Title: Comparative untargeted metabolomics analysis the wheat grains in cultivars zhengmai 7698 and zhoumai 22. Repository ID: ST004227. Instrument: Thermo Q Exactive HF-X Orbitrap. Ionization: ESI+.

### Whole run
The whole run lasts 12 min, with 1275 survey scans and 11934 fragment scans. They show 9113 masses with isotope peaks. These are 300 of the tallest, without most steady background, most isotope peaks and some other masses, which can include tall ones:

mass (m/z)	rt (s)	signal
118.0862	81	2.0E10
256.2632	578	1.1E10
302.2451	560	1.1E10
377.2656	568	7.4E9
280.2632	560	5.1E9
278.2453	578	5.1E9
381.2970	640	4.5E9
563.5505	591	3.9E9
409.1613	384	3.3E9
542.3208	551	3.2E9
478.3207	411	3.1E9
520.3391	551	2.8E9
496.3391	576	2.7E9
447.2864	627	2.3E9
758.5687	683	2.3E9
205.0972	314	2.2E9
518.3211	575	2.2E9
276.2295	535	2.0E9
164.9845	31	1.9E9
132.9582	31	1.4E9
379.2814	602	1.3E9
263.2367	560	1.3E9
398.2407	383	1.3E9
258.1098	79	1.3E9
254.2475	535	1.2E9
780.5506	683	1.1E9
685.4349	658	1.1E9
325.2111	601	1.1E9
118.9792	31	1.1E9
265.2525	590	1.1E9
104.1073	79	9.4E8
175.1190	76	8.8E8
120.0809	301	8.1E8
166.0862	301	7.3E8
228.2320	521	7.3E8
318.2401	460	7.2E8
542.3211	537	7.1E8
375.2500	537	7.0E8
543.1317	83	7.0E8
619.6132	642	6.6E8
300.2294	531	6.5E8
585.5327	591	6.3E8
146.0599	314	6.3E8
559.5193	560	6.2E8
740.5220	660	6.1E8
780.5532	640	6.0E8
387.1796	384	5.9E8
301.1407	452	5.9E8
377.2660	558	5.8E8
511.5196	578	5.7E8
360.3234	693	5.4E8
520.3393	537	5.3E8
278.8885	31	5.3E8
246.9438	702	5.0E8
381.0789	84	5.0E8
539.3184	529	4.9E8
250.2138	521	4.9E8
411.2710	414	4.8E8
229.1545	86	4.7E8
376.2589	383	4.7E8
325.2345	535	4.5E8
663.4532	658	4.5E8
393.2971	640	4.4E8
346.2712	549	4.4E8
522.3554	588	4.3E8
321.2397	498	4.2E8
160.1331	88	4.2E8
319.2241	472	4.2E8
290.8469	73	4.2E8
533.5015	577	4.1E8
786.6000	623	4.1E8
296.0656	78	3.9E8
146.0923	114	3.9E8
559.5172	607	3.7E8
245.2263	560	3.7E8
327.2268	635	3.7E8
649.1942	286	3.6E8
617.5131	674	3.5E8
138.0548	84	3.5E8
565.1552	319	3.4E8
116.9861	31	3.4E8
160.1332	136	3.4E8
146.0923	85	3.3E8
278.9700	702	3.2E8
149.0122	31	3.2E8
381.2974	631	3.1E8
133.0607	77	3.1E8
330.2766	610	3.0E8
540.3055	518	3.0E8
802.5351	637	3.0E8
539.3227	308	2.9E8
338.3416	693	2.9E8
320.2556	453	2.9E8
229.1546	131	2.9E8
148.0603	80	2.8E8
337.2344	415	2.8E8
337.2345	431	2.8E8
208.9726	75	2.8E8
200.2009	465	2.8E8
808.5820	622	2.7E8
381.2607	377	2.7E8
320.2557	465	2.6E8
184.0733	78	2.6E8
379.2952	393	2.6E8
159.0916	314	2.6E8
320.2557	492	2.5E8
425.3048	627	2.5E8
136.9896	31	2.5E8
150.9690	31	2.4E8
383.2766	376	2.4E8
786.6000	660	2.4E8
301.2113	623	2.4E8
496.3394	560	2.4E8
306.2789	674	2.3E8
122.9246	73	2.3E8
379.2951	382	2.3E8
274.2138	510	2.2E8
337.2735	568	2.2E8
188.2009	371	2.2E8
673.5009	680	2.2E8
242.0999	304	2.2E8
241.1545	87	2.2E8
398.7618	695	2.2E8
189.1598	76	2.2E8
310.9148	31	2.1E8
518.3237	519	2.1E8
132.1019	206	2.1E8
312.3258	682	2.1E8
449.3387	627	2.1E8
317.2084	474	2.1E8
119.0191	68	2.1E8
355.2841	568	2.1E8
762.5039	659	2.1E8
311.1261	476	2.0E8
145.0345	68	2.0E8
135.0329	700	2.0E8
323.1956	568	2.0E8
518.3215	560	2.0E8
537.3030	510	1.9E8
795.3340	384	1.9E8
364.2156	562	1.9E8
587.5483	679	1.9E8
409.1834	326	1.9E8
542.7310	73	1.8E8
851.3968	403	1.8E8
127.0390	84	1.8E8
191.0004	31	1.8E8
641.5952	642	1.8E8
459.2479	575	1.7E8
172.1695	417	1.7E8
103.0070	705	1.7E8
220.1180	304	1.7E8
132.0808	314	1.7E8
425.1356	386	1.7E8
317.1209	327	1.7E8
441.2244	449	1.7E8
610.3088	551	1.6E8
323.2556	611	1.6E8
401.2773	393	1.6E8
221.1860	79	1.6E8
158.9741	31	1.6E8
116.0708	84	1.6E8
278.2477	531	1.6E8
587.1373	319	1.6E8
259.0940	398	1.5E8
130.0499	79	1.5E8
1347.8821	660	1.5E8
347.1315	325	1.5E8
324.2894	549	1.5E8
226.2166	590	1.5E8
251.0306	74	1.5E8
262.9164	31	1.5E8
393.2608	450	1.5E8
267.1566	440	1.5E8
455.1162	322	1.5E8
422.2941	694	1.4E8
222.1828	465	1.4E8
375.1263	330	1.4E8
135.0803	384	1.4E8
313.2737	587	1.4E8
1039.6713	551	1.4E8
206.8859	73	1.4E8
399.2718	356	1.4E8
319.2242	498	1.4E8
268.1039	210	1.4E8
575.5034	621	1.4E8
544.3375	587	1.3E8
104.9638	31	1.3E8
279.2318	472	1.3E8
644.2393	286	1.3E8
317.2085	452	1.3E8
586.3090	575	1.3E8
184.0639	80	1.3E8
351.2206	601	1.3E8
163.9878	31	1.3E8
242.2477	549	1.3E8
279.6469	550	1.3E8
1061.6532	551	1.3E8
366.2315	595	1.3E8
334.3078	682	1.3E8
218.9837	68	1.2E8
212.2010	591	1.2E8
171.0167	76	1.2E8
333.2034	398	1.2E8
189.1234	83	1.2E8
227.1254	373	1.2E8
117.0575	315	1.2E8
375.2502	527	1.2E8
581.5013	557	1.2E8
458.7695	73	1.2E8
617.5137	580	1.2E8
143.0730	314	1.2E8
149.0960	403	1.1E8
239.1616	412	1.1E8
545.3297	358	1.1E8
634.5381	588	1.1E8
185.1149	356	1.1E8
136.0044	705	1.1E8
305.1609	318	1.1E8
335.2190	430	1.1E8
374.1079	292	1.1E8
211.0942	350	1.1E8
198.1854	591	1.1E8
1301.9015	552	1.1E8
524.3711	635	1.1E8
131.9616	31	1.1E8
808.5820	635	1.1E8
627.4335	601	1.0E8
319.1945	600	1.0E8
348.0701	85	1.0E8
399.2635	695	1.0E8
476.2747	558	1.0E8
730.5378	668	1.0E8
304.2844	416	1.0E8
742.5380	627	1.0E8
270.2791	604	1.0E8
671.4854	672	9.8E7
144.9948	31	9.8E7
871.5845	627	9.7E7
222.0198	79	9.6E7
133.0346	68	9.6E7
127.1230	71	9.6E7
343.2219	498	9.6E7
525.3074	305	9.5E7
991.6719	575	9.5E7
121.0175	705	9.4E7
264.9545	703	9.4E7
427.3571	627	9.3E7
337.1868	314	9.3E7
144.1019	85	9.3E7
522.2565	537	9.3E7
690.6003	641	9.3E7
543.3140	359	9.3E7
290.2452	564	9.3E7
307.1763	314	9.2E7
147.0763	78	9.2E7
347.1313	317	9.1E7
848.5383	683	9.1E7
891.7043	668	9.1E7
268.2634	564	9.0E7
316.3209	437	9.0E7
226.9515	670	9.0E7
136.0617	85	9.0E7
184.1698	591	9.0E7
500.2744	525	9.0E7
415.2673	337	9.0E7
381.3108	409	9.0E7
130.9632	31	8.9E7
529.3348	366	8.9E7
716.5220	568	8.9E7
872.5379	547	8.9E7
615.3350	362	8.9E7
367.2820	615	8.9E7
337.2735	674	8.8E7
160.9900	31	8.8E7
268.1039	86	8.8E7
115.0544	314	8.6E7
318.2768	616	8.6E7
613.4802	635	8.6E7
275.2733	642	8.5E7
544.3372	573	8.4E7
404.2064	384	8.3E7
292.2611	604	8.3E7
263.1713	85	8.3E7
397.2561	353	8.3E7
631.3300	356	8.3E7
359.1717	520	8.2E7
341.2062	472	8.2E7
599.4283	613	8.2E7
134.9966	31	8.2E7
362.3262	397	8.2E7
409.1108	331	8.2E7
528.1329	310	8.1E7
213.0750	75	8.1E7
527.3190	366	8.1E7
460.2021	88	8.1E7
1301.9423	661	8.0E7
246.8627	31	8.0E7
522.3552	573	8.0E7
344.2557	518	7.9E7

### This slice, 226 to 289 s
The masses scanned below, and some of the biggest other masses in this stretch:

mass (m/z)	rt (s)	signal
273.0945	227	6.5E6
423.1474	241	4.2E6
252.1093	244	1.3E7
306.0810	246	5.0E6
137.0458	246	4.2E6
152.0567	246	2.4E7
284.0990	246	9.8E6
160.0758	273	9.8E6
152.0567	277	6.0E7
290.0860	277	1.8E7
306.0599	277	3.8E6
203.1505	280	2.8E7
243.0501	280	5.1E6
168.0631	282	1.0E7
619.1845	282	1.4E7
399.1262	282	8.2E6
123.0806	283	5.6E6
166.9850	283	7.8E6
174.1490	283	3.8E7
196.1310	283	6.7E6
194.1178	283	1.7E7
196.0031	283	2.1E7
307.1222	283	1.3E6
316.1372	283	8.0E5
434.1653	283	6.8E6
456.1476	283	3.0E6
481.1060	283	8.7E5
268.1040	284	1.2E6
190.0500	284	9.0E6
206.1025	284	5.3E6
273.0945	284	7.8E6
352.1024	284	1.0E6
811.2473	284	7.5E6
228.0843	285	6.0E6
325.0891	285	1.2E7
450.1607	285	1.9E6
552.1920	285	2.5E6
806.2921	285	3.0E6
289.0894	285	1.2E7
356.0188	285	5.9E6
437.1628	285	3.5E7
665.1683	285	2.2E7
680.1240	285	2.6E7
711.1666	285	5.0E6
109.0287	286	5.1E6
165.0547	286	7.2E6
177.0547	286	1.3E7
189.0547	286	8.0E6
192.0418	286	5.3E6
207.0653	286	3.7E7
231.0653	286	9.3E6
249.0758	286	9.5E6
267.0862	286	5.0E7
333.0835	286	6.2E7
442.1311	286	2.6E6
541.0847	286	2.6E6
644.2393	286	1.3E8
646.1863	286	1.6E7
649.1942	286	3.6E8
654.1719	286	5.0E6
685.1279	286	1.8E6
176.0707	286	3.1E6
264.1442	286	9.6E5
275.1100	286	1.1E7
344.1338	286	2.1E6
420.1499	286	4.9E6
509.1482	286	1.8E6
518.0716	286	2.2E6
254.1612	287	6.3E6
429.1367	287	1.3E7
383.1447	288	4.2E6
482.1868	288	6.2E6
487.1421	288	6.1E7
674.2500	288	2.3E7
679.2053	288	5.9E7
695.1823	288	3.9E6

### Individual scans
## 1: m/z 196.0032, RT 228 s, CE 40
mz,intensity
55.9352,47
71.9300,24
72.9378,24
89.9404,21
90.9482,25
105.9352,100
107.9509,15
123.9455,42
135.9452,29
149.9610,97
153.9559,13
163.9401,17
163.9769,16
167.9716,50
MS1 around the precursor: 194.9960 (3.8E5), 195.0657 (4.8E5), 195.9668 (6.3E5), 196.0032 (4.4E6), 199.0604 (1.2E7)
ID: Reads as inorganic or metal-containing ion. Estimated probability 0.80.

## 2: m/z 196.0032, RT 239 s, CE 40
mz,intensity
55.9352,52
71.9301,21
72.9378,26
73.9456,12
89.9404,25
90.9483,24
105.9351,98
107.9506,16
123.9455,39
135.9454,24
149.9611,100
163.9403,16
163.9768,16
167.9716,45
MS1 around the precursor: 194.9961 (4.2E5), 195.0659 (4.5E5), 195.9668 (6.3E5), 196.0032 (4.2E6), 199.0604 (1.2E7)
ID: Reads as inorganic or metal-containing ion. Estimated probability 0.80.

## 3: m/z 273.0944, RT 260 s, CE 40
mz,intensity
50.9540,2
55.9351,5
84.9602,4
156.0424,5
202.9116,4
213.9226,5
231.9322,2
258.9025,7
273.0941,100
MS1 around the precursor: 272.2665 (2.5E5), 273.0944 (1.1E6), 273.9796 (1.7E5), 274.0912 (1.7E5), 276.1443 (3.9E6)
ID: Reads as inorganic or metal-containing ion. Estimated probability 0.80.

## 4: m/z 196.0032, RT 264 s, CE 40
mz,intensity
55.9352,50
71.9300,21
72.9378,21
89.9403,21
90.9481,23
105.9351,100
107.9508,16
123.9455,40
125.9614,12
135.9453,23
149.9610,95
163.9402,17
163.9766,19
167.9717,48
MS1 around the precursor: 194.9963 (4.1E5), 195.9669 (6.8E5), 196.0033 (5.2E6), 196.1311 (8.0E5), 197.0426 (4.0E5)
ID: Reads as inorganic or metal-containing ion. Estimated probability 0.80.

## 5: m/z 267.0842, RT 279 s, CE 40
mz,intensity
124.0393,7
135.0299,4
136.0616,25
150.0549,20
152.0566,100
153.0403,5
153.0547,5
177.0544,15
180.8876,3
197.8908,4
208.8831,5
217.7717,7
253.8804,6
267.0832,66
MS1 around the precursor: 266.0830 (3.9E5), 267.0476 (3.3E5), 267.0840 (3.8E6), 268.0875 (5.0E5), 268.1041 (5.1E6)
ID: Small ions: 124.0393 C6H6NO2+.

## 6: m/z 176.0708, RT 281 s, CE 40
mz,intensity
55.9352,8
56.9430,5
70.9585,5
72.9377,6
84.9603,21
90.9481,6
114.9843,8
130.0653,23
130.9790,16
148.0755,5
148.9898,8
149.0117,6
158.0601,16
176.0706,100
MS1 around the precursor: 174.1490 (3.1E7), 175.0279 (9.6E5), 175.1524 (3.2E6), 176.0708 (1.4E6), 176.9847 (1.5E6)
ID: Tentative composition C10H10NO2+. The spectrum may be mixed.

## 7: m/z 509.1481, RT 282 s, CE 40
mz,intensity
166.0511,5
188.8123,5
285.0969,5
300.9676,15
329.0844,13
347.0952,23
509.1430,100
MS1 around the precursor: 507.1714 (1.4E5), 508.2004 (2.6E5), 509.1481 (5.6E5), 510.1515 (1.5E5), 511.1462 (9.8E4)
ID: Neutral losses: C6H10O5 to 347.0952, C6H12O6 to 329.0844. Ranked ion formulas (unconfirmed): C19H26N4NaO11+, score 0.15.

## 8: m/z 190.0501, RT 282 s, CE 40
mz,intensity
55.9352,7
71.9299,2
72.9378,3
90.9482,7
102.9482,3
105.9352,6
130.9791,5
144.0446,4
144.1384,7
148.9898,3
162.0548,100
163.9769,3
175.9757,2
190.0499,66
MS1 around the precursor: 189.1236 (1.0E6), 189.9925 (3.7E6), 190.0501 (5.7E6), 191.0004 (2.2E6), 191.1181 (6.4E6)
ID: The ion is C10H8NO3+. This scan alone may not settle the call. Estimated probability 0.97. The spectrum may be mixed.
Annotated peaks: 162.0548: C9H8NO2+ (loss of CO) | 190.0499: C10H8NO3+ (precursor)
Possible structures for C10H7NO3 [M+H]+ (probability): Kynurenic acid, O=C(O)c1cc(=O)c2ccccc2[nH]1 (0.23) | 8-hydroxy-2-quinolinecarboxylic acid, O=C(O)c1ccc2cccc(O)c2n1 (0.07) | (4-oxo-1H-quinolin-2-yl) formate, O=COc1cc(=O)c2ccccc2[nH]1 (0.03) | not listed (0.67)

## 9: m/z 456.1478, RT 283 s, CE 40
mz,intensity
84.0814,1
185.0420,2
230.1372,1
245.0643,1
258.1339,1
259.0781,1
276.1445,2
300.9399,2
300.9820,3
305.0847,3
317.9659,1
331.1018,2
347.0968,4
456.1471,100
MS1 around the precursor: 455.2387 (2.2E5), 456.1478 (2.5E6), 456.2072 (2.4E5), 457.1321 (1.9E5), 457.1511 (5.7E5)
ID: Tentative composition C18H27NNaO11+. Estimated probability 0.79.
Annotated peaks: 84.0814: C5H10N+ | 185.0420: C6H10NaO5+ | 230.1372: C9H21NNaO4+ | 245.0643: C8H14NaO7+ | 258.1339: C12H20NO5+ | 276.1445: C12H22NO6+ | 300.9820: C8H6NaO11+ | 305.0847: C10H18NaO9+ | 331.1018: C12H20NaO9+ | 347.0968: C12H20NaO10+ | 456.1471: C18H27NNaO11+ (precursor)

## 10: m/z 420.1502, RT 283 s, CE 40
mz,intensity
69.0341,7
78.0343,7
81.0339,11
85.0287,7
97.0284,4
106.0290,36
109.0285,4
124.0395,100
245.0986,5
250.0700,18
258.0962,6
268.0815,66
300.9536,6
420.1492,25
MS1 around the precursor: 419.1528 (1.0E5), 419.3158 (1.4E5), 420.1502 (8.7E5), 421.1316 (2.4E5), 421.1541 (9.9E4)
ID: The ion is C17H26NO11+. Estimated probability 0.99. Likely class: Fatty Acyls.
Annotated peaks: 69.0341: C4H5O+ | 78.0343: C5H4N+ | 81.0339: C5H5O+ | 85.0287: C4H5O2+ | 106.0290: C6H4NO+ | 109.0285: C6H5O2+ | 124.0395: C6H6NO2+ | 268.0815: C12H14NO6+ | 420.1492: C17H26NO11+ (precursor)

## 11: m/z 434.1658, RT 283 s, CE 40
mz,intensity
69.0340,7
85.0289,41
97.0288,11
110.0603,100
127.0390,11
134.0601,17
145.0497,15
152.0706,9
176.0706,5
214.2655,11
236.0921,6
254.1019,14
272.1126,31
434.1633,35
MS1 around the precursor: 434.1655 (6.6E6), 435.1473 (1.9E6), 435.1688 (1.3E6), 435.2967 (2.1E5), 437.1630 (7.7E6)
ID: The ion is C18H28NO11+. Estimated probability 1.00.
Annotated peaks: 69.0340: C4H5O+ | 85.0289: C4H5O2+ | 97.0288: C5H5O2+ | 110.0603: C6H8NO+ | 127.0390: C6H7O3+ | 134.0601: C8H8NO+ | 145.0497: C6H9O4+ | 152.0706: C8H10NO2+ | 176.0706: C10H10NO2+ | 236.0921: C12H14NO4+ | 272.1126: C12H18NO6+ | 434.1633: C18H28NO11+ (precursor)

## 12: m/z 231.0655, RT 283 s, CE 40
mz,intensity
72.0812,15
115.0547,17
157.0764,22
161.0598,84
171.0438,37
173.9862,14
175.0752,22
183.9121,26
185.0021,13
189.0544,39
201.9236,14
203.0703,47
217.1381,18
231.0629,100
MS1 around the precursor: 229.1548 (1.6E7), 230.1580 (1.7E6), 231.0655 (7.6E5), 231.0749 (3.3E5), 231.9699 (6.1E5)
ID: Neutral losses: CO to 203.0703, C2H2O to 189.0544, C2H4O2 to 171.0438. Small ions: 157.0764 C10H9N2+, 115.0547 C9H7+, 72.0812 C4H10N+. The spectrum may be mixed.

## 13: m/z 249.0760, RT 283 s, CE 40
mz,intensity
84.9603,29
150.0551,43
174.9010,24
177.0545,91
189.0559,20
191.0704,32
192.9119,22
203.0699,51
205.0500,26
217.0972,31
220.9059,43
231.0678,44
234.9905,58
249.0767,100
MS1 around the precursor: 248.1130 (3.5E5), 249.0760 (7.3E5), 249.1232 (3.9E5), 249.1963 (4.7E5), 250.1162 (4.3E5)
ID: The ion is C13H13O5+. This scan alone may not settle the call. The spectrum may be mixed.

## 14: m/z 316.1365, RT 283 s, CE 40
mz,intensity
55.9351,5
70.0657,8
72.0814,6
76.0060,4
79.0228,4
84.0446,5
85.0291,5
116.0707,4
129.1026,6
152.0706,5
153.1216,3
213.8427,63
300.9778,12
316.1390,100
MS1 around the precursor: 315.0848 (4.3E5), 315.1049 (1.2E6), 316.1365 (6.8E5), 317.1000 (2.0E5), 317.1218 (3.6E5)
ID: The ion is C12H23NNaO7+. This ion alone may not settle the call.

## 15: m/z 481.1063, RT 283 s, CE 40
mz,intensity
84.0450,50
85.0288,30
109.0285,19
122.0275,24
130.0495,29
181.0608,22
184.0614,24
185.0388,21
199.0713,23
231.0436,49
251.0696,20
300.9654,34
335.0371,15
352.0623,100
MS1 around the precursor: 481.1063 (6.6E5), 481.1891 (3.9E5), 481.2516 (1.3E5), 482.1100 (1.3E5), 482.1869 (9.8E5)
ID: Small ions: 109.0285 C6H5O2+, 85.0288 C4H5O2+, 84.0450 C4H6NO+.

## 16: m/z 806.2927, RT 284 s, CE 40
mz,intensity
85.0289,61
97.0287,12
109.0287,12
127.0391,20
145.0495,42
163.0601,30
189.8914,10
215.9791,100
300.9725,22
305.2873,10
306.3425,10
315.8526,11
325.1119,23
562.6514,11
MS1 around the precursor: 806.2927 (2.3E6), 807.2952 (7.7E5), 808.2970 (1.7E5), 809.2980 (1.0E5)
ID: Tentative composition C31H52NO23+. Estimated probability 0.82.
Annotated peaks: 85.0289: C4H5O2+ | 97.0287: C5H5O2+ | 109.0287: C6H5O2+ | 127.0391: C6H7O3+ | 145.0495: C6H9O4+ | 163.0601: C6H11O5+ | 325.1119: C22H15NO2+•

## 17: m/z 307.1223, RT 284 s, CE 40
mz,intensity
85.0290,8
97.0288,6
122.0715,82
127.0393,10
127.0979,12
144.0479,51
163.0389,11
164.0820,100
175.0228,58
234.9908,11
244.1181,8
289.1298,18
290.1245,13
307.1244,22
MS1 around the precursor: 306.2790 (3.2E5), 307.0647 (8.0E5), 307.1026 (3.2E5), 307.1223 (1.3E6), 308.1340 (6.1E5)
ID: Tentative composition C14H19N4O2S+. Estimated probability 0.59. The spectrum may be mixed.
Annotated peaks: 85.0290: C4H5O2+ | 97.0288: C5H5O2+ | 122.0715: C6H8N3+ | 127.0979: C5H11N4+ | 144.0479: C6H10NOS+ | 163.0389: C7H5N3O2+• | 164.0820: C8H10N3O+ | 307.1244: C14H19N4O2S+ (precursor)
Possible structures for C14H19N4O2S [M]+ (probability): CC(=O)OCCc1sc[n+](Cc2cnc(C)nc2N)c1C (0.14) | CC(=O)Nc1ccc(C[n+]2csc(CCO)c2C)c(N)n1 (0.04) | not listed (0.82)

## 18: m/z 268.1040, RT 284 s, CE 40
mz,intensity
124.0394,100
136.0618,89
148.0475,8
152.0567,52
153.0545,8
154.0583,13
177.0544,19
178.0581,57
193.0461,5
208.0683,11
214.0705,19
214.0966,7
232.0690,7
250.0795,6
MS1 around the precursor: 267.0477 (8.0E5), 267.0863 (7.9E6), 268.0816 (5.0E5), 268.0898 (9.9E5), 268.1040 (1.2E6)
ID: Tentative composition C10H14N5O4+. Estimated probability 0.82. The spectrum may be mixed.
Annotated peaks: 124.0394: C6H6NO2+ | 136.0618: C5H6N5+ | 152.0567: C5H6N5O+ | 177.0544: C8H7N3O2+• | 214.0705: C7H10N4O4+•

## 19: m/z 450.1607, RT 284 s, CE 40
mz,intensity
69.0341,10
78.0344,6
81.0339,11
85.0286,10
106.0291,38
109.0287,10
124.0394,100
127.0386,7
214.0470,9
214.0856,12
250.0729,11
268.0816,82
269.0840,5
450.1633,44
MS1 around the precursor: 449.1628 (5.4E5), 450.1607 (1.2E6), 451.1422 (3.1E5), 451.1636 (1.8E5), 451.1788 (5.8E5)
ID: C18H28NO12+; most likely C18H27NO12 as [M+H]+. No structure assigned. Estimated probability 0.98. Likely class: Fatty Acyls.
Annotated peaks: 69.0341: C4H5O+ | 78.0344: C5H4N+ | 81.0339: C5H5O+ | 85.0286: C4H5O2+ | 106.0291: C6H4NO+ | 109.0287: C6H5O2+ | 124.0394: C6H6NO2+ | 127.0386: C6H7O3+ | 268.0816: C12H14NO6+ | 450.1633: C18H28NO12+ (precursor)
Possible structures for C18H27NO12 [M+H]+ (probability): O=C(OCC1OC(OCC(O)C(O)C(O)C(O)CO)C(O)C(O)C1O)c1cccnc1 (in silico) (0.10) | O=C(OCC1OC(OC(C(O)CO)C(O)C(O)CO)C(O)C(O)C1O)c1cccnc1 (in silico) (0.08) | not listed (0.82)

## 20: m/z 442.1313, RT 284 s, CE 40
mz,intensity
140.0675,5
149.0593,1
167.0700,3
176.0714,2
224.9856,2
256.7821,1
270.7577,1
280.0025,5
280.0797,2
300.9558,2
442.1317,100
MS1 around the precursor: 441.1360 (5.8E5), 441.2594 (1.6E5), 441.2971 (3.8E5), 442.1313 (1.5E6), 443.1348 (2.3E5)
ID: The ion is C17H25NNaO11+. This ion alone may not settle the call.

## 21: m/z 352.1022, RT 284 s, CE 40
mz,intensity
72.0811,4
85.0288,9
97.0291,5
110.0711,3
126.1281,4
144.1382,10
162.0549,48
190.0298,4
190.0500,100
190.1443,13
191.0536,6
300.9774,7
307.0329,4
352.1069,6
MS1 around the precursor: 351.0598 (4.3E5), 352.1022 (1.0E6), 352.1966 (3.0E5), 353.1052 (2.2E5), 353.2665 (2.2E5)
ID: C16H18NO8+; most likely C16H17NO8 as [M+H]+. No structure assigned. Estimated probability 0.97.
Annotated peaks: 85.0288: C4H5O2+ | 97.0291: C5H5O2+ | 162.0549: C9H8NO2+ | 190.0500: C10H8NO3+ | 352.1069: C16H18NO8+ (precursor)

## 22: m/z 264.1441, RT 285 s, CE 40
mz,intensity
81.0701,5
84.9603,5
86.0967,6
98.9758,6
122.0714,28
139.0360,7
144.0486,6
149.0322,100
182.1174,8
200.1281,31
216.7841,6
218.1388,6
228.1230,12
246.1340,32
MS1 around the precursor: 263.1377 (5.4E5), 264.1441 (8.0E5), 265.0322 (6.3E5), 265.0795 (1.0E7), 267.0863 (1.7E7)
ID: The ion is C11H22NO6+. Estimated probability 0.93.
Annotated peaks: 81.0701: C6H9+ | 86.0967: C5H12N+ | 182.1174: C10H16NO2+ | 200.1281: C10H18NO3+ (loss of CH2O2 + H2O) | 218.1388: C10H20NO4+ (loss of CH2O2) | 228.1230: C11H18NO4+ (loss of 2 H2O) | 246.1340: C11H20NO5+ (loss of H2O)

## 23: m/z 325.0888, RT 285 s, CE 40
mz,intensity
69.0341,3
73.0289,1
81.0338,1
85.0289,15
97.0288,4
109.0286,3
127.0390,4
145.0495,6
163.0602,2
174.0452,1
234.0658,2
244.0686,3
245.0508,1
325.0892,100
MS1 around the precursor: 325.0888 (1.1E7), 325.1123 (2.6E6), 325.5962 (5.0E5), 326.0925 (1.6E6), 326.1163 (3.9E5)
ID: Tentative composition C13H18NaO8+. This scan alone may not settle the call. Estimated probability 0.69.
Annotated peaks: 69.0341: C4H5O+ | 73.0289: C3H5O2+ | 81.0338: C5H5O+ | 85.0289: C4H5O2+ | 97.0288: C5H5O2+ | 109.0286: C6H5O2+ | 127.0390: C6H7O3+ | 145.0495: C6H9O4+ | 163.0602: C6H11O5+ | 325.0892: C13H18NaO8+ (precursor)

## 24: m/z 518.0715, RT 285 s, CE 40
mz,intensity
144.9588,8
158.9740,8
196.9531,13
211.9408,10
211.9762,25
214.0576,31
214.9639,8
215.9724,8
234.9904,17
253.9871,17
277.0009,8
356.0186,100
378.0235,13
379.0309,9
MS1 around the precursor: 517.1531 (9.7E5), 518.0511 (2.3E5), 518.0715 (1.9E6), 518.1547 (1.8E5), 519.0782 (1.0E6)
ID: Reads as inorganic or metal-containing ion. Estimated probability 0.80.

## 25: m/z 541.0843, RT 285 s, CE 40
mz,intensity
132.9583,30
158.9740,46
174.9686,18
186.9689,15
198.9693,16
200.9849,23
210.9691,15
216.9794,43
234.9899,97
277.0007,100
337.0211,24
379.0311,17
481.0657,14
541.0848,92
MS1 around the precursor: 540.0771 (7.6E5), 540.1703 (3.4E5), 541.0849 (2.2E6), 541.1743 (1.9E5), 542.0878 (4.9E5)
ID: Neutral losses: C2H4O2 to 481.0657, C12H20O10 to 216.9794. Ranked ion formulas (unconfirmed): C17H28NaO14P2+, score 0.39.

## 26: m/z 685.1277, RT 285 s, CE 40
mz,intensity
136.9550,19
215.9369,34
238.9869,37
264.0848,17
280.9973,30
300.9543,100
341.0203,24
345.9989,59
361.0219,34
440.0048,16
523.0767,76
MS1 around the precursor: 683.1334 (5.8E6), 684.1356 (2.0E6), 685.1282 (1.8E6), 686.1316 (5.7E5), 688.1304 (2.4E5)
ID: Neutral losses: C6H10O5 to 523.0767, C12H20O10 to 361.0219.

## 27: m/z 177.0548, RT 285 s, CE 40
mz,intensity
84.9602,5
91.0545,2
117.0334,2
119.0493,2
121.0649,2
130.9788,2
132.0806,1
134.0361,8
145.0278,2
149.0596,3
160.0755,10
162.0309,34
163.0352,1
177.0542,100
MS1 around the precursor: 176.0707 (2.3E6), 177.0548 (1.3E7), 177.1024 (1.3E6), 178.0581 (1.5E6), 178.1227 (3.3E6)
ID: The ion is C10H9O3+. Estimated probability 1.00.
Annotated peaks: 91.0545: C7H7+ (loss of C3H2O3) | 117.0334: C8H5O+ (loss of C2H4O2) | 119.0493: C8H7O+ (loss of C2H2O2) | 121.0649: C8H9O+ (loss of C2O2) | 134.0361: C8H6O2+• | 149.0596: C9H9O2+ (loss of CO) | 162.0309: C9H6O3+• | 177.0542: C10H9O3+ (precursor)

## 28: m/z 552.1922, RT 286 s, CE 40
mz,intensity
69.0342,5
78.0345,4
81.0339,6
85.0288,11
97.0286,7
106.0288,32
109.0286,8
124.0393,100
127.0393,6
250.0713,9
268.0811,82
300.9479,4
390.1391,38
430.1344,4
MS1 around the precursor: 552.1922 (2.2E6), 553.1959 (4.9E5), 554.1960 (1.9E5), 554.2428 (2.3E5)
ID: C22H34NO15+; most likely C22H33NO15 as [M+H]+. No structure assigned. Estimated probability 0.87.
Annotated peaks: 69.0342: C4H5O+ | 78.0345: C5H4N+ | 81.0339: C5H5O+ | 85.0288: C4H5O2+ | 97.0286: C5H5O2+ | 106.0288: C6H4NO+ | 109.0286: C6H5O2+ | 124.0393: C6H6NO2+ | 127.0393: C6H7O3+ | 250.0713: C12H12NO5+ | 390.1391: C16H24NO10+ | 430.1344: C18H24NO11+

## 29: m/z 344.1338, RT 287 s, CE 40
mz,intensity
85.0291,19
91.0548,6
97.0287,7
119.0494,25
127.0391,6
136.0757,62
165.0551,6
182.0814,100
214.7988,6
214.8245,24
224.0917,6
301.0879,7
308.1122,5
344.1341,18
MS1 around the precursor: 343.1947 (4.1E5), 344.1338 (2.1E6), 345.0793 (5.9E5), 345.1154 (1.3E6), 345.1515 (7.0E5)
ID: C15H22NO8+; most likely C15H21NO8 as [M+H]+. No structure assigned. Estimated probability 0.96. Likely class: Carboxylic acids and derivatives.
Annotated peaks: 85.0291: C4H5O2+ | 91.0548: C7H7+ | 97.0287: C5H5O2+ | 119.0494: C8H7O+ | 127.0391: C6H7O3+ | 136.0757: C8H10NO+ | 165.0551: C9H9O3+ | 182.0814: C9H12NO3+ | 224.0917: C11H14NO4+ | 344.1341: C15H22NO8+ (precursor)
Possible structures for C15H21NO8 [M+H]+ (probability): beta-Glucopyranosyl-O-tyrosine, NC(Cc1ccc(OC2OC(CO)C(O)C(O)C2O)cc1)C(=O)O (0.27) | O=C(O)C(Cc1ccc(O)cc1)NC1OC(CO)C(O)C(O)C1O (0.24) | not listed (0.49)

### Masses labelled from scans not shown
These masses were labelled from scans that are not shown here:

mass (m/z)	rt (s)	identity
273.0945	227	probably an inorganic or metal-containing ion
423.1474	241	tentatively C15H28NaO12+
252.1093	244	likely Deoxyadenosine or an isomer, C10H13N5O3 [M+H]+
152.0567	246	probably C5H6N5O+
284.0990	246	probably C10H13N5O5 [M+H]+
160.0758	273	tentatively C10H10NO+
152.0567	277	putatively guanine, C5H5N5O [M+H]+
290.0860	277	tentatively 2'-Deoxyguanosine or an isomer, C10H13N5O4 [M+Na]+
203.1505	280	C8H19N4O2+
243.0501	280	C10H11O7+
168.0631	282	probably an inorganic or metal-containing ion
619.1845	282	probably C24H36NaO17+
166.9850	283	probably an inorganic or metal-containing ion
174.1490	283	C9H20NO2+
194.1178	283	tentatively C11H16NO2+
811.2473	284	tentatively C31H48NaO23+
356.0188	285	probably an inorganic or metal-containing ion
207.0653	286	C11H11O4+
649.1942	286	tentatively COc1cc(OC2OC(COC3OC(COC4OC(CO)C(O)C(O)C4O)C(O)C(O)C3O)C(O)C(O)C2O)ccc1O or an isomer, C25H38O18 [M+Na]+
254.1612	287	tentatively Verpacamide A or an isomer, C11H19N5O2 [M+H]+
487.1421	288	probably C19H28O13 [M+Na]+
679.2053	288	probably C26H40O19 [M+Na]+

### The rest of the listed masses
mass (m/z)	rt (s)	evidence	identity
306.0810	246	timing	probably [M+Na]+ of the molecule that gives 284.0990 (C10H13N5O5)
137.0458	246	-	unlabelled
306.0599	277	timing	probably [M+K]+ of the molecule that gives 290.0860 (tentatively 2'-Deoxyguanosine or an isomer)
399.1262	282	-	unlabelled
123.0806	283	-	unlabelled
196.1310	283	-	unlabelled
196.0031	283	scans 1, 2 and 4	probably an inorganic or metal-containing ion
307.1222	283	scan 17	tentatively C14H19N4O2S+ (the spectrum may be mixed)
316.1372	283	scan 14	probably C12H23NNaO7+
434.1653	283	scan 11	C18H28NO11+
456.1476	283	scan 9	tentatively C18H27NNaO11+
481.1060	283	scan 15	unlabelled
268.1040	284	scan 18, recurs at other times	tentatively C10H14N5O4+ (the spectrum may be mixed) (perhaps background, or a peak's tail)
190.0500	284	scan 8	probably C10H8NO3+ (the spectrum may be mixed)
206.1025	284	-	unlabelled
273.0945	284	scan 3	probably an inorganic or metal-containing ion
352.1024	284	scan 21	probably C16H17NO8 [M+H]+
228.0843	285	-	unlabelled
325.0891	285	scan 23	tentatively C13H18NaO8+
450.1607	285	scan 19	probably C18H27NO12 [M+H]+
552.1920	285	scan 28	probably C22H33NO15 [M+H]+
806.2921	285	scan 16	tentatively C31H52NO23+
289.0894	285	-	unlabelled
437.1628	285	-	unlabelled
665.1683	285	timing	probably [M+K]+ of the molecule that gives 649.1942 (C25H38O18)
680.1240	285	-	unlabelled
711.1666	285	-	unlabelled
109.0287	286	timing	probably an in-source fragment of the molecule that gives 325.0891 (tentatively C13H18NaO8+)
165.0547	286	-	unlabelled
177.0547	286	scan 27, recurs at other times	C10H9O3+ (perhaps background, or a peak's tail)
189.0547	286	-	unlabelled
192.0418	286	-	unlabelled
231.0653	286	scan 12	unlabelled
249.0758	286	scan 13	probably C13H13O5+ (the spectrum may be mixed)
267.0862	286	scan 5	unlabelled
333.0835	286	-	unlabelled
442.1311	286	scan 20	probably C17H25NNaO11+
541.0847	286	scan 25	unlabelled
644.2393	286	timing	probably [M+NH4]+ of the molecule that gives 649.1942 (C25H38O18)
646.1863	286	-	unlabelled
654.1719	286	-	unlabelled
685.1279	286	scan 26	unlabelled
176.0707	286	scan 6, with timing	C10H10NO2+, probably an in-source fragment of the molecule that gives 442.1311 (C17H25NNaO11+)
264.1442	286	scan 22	C11H22NO6+
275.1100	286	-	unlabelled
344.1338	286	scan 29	probably C15H21NO8 [M+H]+
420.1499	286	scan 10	C17H26NO11+
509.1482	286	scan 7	unlabelled
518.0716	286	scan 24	probably an inorganic or metal-containing ion
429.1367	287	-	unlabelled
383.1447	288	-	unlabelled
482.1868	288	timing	probably [M+NH4]+ of the molecule that gives 487.1421 (C19H28O13)
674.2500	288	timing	probably [M+NH4]+ of the molecule that gives 679.2053 (C26H40O19)
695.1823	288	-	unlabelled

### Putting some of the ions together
- At 246 s, 2 masses probably come from one molecule, C10H13N5O5: 284.0990 [M+H]+ and 306.0810 [M+Na]+.
- At 277 s, 2 masses probably come from one molecule, tentatively 2'-Deoxyguanosine or an isomer (C10H13N5O4): 290.0860 [M+Na]+ and 306.0599 [M+K]+.
- At 286 s, 3 masses probably come from one molecule, tentatively COc1cc(OC2OC(COC3OC(COC4OC(CO)C(O)C(O)C4O)C(O)C(O)C3O)C(O)C(O)C2O)ccc1O or an isomer (C25H38O18): 649.1942 [M+Na]+, 644.2393 [M+NH4]+ and 665.1683 [M+K]+.
- At 288 s, 2 masses probably come from one molecule, C19H28O13: 487.1421 [M+Na]+ and 482.1868 [M+NH4]+.
- At 288 s, 2 masses probably come from one molecule, C26H40O19: 679.2053 [M+Na]+ and 674.2500 [M+NH4]+.